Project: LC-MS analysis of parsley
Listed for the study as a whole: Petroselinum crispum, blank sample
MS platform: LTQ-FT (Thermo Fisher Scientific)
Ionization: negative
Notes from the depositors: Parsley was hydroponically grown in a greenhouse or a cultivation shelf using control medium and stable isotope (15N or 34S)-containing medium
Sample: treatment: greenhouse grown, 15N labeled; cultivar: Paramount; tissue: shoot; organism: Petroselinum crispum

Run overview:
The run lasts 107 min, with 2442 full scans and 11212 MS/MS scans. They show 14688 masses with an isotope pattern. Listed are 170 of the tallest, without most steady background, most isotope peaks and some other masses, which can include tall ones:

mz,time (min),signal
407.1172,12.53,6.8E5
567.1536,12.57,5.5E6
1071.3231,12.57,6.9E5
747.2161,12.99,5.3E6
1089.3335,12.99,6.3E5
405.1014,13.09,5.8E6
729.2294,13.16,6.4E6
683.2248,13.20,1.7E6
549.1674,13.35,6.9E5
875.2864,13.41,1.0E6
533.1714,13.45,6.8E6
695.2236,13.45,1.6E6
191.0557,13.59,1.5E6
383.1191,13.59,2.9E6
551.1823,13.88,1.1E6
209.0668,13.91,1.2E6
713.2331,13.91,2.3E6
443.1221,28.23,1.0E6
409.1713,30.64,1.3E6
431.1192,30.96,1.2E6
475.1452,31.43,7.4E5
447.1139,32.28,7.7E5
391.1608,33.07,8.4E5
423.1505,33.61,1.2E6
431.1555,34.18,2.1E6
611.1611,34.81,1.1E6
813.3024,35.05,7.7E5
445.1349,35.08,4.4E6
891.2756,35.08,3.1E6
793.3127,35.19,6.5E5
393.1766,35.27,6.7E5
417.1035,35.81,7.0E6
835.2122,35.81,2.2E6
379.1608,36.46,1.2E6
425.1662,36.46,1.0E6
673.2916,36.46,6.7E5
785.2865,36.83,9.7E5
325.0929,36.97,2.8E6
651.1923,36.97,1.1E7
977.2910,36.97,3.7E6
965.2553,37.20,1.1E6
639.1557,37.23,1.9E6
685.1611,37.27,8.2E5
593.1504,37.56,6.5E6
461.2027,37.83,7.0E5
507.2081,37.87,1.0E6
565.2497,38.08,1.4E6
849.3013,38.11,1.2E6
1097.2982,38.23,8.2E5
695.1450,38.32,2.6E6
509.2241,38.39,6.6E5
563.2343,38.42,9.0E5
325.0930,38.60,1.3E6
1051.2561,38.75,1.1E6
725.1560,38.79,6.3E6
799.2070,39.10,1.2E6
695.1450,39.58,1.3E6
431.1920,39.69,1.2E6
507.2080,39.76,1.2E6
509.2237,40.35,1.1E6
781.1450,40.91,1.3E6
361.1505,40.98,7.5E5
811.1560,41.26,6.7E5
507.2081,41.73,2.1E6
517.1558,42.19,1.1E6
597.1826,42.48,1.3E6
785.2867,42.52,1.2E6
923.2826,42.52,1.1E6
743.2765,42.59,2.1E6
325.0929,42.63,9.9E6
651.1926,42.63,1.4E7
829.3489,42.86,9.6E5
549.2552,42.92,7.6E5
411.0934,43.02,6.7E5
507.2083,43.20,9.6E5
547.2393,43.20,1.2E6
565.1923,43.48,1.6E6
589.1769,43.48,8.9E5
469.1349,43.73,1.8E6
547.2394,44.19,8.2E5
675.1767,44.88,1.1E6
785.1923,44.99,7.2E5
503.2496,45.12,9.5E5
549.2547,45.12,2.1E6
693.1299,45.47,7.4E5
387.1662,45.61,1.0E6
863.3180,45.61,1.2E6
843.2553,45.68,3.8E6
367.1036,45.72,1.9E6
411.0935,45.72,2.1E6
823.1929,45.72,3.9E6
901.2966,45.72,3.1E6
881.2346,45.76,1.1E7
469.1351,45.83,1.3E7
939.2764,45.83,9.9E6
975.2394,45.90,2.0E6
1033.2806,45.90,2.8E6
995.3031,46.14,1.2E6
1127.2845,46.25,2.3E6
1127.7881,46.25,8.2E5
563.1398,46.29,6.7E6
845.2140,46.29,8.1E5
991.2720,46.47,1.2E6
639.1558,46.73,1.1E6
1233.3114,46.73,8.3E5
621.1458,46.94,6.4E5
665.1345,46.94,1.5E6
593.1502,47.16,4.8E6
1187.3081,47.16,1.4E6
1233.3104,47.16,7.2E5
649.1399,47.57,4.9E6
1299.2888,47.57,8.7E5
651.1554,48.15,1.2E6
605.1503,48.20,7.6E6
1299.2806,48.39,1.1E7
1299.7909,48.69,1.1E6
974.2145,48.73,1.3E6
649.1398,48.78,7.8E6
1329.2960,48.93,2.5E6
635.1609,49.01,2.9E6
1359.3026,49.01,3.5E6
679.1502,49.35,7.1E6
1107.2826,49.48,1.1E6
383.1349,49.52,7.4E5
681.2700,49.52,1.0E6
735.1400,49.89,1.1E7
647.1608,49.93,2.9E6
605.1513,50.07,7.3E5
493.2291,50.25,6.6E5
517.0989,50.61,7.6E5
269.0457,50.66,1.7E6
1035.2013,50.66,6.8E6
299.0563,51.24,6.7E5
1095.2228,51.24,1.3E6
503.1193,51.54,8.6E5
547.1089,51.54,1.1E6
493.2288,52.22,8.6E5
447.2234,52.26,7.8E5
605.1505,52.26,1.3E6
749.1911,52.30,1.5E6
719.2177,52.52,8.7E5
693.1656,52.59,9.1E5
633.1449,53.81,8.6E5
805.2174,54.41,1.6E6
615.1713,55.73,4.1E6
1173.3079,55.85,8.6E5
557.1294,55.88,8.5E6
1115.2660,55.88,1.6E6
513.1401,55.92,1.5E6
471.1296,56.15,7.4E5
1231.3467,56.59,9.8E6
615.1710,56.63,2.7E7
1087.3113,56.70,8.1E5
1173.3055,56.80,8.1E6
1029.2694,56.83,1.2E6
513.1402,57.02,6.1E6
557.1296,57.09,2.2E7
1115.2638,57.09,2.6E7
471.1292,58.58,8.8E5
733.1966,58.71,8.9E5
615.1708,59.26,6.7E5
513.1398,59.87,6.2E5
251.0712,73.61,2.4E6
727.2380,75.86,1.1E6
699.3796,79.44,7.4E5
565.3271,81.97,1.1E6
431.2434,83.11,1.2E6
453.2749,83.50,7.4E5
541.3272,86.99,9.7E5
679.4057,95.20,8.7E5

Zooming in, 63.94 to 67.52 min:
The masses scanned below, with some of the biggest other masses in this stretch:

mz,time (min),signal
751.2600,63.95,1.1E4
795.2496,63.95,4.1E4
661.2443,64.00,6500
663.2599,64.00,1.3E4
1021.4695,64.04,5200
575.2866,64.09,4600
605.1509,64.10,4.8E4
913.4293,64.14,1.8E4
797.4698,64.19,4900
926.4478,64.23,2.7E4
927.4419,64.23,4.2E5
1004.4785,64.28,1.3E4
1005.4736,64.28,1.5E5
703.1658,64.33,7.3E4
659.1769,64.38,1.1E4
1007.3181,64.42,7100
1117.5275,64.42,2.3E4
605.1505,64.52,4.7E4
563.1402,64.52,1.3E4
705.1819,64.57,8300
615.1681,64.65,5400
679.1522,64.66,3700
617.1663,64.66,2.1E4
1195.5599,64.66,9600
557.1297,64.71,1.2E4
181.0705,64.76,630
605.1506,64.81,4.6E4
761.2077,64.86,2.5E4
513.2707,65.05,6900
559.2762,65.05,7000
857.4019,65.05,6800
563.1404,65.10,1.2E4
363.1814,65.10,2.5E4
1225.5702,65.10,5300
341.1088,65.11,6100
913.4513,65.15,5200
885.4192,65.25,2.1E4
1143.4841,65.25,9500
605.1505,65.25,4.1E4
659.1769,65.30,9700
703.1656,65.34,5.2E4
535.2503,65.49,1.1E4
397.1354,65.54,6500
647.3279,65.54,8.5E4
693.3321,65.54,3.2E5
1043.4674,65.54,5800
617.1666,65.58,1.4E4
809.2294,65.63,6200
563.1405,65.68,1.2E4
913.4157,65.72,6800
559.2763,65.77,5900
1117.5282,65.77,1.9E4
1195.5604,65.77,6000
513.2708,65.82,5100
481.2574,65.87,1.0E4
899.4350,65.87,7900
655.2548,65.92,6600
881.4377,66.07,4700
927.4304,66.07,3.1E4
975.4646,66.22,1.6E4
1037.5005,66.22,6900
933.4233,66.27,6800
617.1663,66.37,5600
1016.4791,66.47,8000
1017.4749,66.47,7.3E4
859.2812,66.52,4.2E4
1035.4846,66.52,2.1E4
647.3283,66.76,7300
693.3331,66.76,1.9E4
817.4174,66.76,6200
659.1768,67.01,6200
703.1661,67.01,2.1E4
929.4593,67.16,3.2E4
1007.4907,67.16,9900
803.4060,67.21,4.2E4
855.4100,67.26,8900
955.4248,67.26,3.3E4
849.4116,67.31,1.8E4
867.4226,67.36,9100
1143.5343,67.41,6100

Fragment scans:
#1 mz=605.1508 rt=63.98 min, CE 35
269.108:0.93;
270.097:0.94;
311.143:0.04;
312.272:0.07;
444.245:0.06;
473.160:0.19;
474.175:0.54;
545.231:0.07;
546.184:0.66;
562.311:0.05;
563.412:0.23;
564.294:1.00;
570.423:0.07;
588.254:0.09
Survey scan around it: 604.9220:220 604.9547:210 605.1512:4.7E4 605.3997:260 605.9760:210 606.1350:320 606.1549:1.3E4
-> Best ion formula, uncertain: C28H29O15-. This scan alone may not settle the call. Some main peaks are unassigned, so the spectrum may be mixed.

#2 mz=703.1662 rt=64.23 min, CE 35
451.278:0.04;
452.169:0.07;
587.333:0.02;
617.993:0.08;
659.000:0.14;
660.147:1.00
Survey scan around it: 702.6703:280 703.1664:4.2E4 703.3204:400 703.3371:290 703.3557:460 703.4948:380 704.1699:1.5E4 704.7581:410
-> Ranked ion formulas (unconfirmed): C36H31O15- 0.38.

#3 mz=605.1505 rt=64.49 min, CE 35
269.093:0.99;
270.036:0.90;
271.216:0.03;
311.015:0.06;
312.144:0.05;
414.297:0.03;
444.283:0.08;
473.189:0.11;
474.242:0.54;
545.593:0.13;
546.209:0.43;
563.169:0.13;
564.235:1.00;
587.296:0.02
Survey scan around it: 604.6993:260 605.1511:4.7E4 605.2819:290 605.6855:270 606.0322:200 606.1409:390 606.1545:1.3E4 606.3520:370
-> Best ion formula, uncertain: C28H29O15-. This scan alone may not settle the call. Some main peaks are unassigned, so the spectrum may be mixed.

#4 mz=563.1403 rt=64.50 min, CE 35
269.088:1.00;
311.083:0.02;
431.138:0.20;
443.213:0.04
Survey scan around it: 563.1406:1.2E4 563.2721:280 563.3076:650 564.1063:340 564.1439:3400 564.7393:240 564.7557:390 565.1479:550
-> Ion formula C26H27O14-; adduct and structure open.
Annotated peaks:
  269.088: C9H17O9-
Possible structures for C25H26O12 [M+HCOO]- (probability):
  6'-Malonyl-3-Glu Medicarpin (NMR), COc1ccc2c(c1)OC1c3ccc(OC4OC(COC(=O)CC(=O)O)C(O)C(O)C4O)cc3OCC21 (0.30)
  something else (0.70)

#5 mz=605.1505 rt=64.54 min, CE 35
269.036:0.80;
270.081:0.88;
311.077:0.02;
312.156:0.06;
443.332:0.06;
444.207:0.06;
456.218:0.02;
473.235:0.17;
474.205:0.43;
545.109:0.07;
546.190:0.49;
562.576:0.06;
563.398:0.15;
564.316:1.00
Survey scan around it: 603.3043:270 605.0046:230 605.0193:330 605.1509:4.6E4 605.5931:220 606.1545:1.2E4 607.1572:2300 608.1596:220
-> Best ion formula, uncertain: C28H29O15-. This scan alone may not settle the call. Some main peaks are unassigned, so the spectrum may be mixed.

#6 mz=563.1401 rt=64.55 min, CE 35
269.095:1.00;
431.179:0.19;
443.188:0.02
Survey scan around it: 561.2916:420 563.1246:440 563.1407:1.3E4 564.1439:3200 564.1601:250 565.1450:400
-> Ion formula C26H27O14-; adduct and structure open. This scan alone may not settle the call.

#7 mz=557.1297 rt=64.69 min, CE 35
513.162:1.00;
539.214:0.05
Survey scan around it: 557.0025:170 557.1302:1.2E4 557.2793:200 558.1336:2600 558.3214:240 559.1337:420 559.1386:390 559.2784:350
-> Not annotated.

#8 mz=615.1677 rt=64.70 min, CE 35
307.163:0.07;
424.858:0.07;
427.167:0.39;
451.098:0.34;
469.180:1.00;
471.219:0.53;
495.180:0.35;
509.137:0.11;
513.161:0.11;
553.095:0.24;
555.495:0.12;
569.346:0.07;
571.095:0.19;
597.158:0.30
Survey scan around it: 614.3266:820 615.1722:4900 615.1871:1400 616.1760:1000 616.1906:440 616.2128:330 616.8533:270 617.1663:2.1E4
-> Neutral losses: H2O to 597.158. Ranked ion formulas (unconfirmed): C26H30ClF2N4O9- 0.80; C31H33Cl2N2O7- 0.18. The first would be C26H31ClF2N4O9 as [M-H]-. Assuming C26H30ClF2N4O9-: fragments: 597.158 C26H28ClF2N4O8-, 553.095 C23H20ClF2N4O8-.

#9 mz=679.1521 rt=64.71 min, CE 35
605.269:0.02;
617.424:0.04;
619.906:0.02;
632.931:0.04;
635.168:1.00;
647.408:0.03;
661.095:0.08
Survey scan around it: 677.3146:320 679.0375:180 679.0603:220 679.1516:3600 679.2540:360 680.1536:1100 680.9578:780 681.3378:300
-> Best ion formula, uncertain: C30H31O18-. This scan alone may not settle the call.

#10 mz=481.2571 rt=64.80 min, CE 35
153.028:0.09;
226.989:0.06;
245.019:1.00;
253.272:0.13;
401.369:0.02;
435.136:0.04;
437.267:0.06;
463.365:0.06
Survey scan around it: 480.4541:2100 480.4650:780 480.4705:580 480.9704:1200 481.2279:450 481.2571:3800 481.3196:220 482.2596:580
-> Ion formula C22H42O9P-; adduct and structure open. This scan alone may not settle the call. Some main peaks are unassigned, so the spectrum may be mixed.

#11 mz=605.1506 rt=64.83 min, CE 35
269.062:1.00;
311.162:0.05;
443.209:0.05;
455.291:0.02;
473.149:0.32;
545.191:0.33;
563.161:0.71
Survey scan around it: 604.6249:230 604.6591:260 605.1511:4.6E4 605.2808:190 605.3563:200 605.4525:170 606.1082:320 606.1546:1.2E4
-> Best ion formula, uncertain: C28H29O15-. This scan alone may not settle the call.

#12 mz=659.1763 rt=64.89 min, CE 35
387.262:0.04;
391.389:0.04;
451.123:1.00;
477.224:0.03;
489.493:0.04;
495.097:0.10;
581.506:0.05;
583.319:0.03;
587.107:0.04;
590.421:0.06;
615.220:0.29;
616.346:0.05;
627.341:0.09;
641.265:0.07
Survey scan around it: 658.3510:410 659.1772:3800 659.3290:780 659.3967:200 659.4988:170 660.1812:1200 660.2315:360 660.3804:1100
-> Ranked ion formulas (unconfirmed): C27H35N2O15S- 0.12.

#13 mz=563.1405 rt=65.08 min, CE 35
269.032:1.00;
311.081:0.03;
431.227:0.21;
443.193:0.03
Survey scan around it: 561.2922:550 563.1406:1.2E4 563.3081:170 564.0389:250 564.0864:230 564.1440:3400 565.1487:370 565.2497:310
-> Ion formula C26H27O14-; adduct and structure open. This scan alone may not settle the call.

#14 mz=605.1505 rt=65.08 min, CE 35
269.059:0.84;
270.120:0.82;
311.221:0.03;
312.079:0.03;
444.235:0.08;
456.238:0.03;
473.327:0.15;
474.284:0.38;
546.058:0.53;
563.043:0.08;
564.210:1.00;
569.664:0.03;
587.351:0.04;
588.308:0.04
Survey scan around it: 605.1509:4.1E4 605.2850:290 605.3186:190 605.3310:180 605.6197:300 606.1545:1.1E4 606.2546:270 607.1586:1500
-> Best ion formula, uncertain: C28H29O15-. This scan alone may not settle the call. Some main peaks are unassigned, so the spectrum may be mixed.

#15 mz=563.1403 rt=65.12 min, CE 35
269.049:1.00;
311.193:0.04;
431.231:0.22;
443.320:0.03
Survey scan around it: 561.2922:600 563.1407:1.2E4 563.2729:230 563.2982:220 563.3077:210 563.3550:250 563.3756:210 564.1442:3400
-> Ion formula C26H27O14-; adduct and structure open. This scan alone may not settle the call.

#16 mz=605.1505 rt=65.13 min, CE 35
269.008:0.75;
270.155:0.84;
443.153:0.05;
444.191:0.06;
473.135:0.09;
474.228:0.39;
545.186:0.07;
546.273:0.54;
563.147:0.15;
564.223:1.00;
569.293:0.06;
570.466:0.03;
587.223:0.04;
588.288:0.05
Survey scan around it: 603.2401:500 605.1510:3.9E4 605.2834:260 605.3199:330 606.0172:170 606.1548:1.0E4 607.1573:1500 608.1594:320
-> Best ion formula, uncertain: C28H29O15-. This scan alone may not settle the call. Some main peaks are unassigned, so the spectrum may be mixed.

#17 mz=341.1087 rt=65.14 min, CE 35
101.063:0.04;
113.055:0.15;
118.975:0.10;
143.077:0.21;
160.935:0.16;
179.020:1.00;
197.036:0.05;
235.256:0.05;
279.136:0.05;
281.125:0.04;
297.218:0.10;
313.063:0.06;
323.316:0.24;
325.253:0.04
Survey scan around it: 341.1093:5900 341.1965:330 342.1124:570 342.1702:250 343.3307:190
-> Best ion formula, uncertain: C12H21O11-.
Annotated peaks:
  179.020: C5H7O7- loss of C7H14O4

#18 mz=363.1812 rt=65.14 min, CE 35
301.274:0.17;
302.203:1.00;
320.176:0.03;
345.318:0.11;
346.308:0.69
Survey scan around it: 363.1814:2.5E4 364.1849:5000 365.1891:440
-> Best ion formula, uncertain: C20H27O6-. This scan alone may not settle the call. Some main peaks are unassigned, so the spectrum may be mixed.

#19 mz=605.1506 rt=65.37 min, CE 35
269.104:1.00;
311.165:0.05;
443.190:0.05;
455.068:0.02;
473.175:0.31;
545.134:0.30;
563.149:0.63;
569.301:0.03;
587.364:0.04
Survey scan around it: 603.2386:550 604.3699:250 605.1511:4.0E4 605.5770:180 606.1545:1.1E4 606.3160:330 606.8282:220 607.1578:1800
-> Best ion formula, uncertain: C28H29O15-. This scan alone may not settle the call.

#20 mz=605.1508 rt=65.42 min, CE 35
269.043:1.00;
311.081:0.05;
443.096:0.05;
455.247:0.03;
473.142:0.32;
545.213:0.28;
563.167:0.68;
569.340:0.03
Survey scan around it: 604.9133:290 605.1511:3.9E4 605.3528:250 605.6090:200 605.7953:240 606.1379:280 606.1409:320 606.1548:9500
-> Best ion formula, uncertain: C28H29O15-. This scan alone may not settle the call.

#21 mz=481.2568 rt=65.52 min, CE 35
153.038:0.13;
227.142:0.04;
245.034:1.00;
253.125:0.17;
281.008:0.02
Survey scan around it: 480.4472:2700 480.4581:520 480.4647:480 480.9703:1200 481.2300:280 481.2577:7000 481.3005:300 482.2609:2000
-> Ion formula C22H42O9P-; adduct and structure open. This scan alone may not settle the call. Some main peaks are unassigned, so the spectrum may be mixed.

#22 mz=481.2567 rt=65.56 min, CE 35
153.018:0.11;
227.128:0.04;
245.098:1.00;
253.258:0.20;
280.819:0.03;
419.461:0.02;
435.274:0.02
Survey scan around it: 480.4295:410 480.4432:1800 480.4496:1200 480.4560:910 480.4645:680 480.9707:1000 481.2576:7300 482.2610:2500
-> Likely the lipid LPG 16:1 (C22H43O9P, [M-H]-). This scan alone may not settle the call.
Annotated peaks:
  227.128: C12H19O4-
  245.098: C18H13O-

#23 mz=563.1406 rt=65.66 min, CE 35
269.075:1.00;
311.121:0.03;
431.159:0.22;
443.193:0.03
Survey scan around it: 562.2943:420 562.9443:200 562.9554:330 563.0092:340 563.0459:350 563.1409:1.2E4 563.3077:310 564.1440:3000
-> Ion formula C26H27O14-; adduct and structure open. This scan alone may not settle the call. Some main peaks are unassigned, so the spectrum may be mixed.

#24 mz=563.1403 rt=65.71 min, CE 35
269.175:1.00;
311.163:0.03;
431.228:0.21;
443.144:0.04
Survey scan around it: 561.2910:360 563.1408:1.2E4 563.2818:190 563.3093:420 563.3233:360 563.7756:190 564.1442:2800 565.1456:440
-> Ion formula C26H27O14-; adduct and structure open. This scan alone may not settle the call.

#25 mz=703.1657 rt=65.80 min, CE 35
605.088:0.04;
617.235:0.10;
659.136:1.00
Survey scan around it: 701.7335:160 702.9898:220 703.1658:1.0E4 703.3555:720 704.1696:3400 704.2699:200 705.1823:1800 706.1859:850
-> Best formula C28H33FN2O18 as [M-H]-; not identified further.
Annotated peaks:
  659.136: C26H28FN2O17- loss of C2H4O

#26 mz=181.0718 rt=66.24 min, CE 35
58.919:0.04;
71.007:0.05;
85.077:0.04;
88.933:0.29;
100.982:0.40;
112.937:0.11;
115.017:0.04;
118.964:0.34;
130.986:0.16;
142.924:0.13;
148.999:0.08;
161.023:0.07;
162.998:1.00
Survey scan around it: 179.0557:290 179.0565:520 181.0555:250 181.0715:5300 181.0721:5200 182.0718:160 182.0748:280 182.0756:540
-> Best ion formula, uncertain: C6H13O6-. This scan alone may not settle the call. Some main peaks are unassigned, so the spectrum may be mixed. The spectrum may be mixed.

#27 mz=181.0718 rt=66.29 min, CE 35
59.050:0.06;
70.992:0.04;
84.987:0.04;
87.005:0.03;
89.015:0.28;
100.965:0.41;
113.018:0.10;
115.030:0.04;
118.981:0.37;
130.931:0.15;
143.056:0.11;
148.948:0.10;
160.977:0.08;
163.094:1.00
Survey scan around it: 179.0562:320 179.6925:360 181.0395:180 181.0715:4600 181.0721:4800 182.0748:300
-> Best ion formula, uncertain: C6H13O6-. Some main peaks are unassigned, so the spectrum may be mixed. The spectrum may be mixed.

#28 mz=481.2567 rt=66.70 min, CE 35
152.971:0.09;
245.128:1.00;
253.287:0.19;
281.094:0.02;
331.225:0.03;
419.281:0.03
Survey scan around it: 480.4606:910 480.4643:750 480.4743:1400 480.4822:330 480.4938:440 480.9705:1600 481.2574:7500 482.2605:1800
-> Best ion formula, uncertain: C22H42O9P-. This scan alone may not settle the call. Some main peaks are unassigned, so the spectrum may be mixed.

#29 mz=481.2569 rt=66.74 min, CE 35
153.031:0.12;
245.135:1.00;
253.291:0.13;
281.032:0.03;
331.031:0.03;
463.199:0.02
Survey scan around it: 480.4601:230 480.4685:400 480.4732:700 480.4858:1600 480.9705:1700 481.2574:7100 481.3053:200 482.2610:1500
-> Best ion formula, uncertain: C22H42O9P-. This scan alone may not settle the call.
Annotated peaks:
  245.135: C19H17-

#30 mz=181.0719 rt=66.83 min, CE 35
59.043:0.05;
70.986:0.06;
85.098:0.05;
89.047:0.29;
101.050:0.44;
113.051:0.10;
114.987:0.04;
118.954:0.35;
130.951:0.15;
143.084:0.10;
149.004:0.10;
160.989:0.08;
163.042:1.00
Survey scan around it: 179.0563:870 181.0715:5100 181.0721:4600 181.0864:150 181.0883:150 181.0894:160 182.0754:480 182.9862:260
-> Best ion formula, uncertain: C6H13O6-. This scan alone may not settle the call. Some main peaks are unassigned, so the spectrum may be mixed. The spectrum may be mixed.

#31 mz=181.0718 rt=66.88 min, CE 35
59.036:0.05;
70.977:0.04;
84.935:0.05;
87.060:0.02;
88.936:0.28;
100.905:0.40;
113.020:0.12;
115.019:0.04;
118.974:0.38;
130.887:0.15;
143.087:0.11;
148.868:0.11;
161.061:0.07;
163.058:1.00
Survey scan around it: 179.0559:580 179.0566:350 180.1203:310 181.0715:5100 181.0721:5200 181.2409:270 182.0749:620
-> Best ion formula, uncertain: C6H13O6-. Some main peaks are unassigned, so the spectrum may be mixed. The spectrum may be mixed.

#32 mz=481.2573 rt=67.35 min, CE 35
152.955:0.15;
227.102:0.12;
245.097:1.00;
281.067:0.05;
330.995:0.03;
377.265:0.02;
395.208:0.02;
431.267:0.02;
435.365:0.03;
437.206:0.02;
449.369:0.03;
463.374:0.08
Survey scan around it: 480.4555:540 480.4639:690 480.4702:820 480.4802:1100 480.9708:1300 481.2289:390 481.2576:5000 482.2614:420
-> A weak lead: LPA 18:1, C21H41O7P, [M+HCOO]-.
Annotated peaks:
  245.097: C18H13O-

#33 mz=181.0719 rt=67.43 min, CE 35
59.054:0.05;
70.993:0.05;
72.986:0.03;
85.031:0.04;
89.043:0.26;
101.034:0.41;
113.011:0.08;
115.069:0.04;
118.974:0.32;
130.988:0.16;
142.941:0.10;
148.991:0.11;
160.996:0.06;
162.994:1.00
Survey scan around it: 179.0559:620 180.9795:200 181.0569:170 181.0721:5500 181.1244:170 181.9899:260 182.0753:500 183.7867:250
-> Best ion formula, uncertain: C6H13O6-. This scan alone may not settle the call. Some main peaks are unassigned, so the spectrum may be mixed.

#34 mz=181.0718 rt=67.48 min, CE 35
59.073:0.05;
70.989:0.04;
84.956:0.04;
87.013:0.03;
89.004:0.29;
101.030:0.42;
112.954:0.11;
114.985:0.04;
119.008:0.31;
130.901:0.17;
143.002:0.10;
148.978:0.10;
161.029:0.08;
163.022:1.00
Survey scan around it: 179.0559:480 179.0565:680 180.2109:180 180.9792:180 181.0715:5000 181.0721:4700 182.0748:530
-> Best ion formula, uncertain: C6H13O6-. This scan alone may not settle the call. Some main peaks are unassigned, so the spectrum may be mixed. The spectrum may be mixed.

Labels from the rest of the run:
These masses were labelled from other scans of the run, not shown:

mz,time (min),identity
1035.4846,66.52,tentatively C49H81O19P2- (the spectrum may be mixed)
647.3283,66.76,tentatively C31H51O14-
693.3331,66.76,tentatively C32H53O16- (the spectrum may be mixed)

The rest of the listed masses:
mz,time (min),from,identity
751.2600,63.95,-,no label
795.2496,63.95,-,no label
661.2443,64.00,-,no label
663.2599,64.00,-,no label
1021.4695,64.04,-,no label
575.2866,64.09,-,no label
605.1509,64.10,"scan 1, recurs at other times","tentatively C28H29O15- (the spectrum may be mixed) (perhaps background, or a peak's tail)"
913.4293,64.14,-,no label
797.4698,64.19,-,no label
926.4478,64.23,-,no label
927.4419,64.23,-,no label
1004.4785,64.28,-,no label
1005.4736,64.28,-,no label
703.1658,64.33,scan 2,no label
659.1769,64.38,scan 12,no label
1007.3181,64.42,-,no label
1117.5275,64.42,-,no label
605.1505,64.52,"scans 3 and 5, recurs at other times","tentatively C28H29O15- (the spectrum may be mixed) (perhaps background, or a peak's tail)"
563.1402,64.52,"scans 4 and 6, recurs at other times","C26H27O14- (perhaps background, or a peak's tail)"
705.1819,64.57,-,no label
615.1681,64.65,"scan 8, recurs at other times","no label (perhaps background, or a peak's tail)"
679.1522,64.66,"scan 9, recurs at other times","tentatively C30H31O18- (perhaps background, or a peak's tail)"
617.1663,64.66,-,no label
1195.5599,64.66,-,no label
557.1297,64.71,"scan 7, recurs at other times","no label (perhaps background, or a peak's tail)"
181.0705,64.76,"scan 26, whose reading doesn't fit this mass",no label
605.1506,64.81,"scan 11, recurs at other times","tentatively C28H29O15- (perhaps background, or a peak's tail)"
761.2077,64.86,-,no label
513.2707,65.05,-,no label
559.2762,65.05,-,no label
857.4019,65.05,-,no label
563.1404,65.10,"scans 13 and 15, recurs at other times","probably C26H27O14- (perhaps background, or a peak's tail)"
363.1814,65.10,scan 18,tentatively C20H27O6- (the spectrum may be mixed)
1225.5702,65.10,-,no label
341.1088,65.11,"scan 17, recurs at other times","tentatively C12H21O11- (perhaps background, or a peak's tail)"
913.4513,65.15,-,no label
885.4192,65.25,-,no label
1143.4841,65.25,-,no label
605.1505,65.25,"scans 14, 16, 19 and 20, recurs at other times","tentatively C28H29O15- (the spectrum may be mixed) (perhaps background, or a peak's tail)"
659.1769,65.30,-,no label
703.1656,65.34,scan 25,probably C28H33FN2O18 [M-H]-
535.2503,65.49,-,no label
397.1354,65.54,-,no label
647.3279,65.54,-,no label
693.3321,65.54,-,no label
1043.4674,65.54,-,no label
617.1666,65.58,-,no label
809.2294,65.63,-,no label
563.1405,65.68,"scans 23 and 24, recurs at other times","probably C26H27O14- (the spectrum may be mixed) (perhaps background, or a peak's tail)"
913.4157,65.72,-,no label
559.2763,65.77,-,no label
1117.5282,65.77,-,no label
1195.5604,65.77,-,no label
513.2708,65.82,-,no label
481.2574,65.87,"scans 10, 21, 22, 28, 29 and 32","likely LPG 16:1, C22H43O9P [M-H]-"
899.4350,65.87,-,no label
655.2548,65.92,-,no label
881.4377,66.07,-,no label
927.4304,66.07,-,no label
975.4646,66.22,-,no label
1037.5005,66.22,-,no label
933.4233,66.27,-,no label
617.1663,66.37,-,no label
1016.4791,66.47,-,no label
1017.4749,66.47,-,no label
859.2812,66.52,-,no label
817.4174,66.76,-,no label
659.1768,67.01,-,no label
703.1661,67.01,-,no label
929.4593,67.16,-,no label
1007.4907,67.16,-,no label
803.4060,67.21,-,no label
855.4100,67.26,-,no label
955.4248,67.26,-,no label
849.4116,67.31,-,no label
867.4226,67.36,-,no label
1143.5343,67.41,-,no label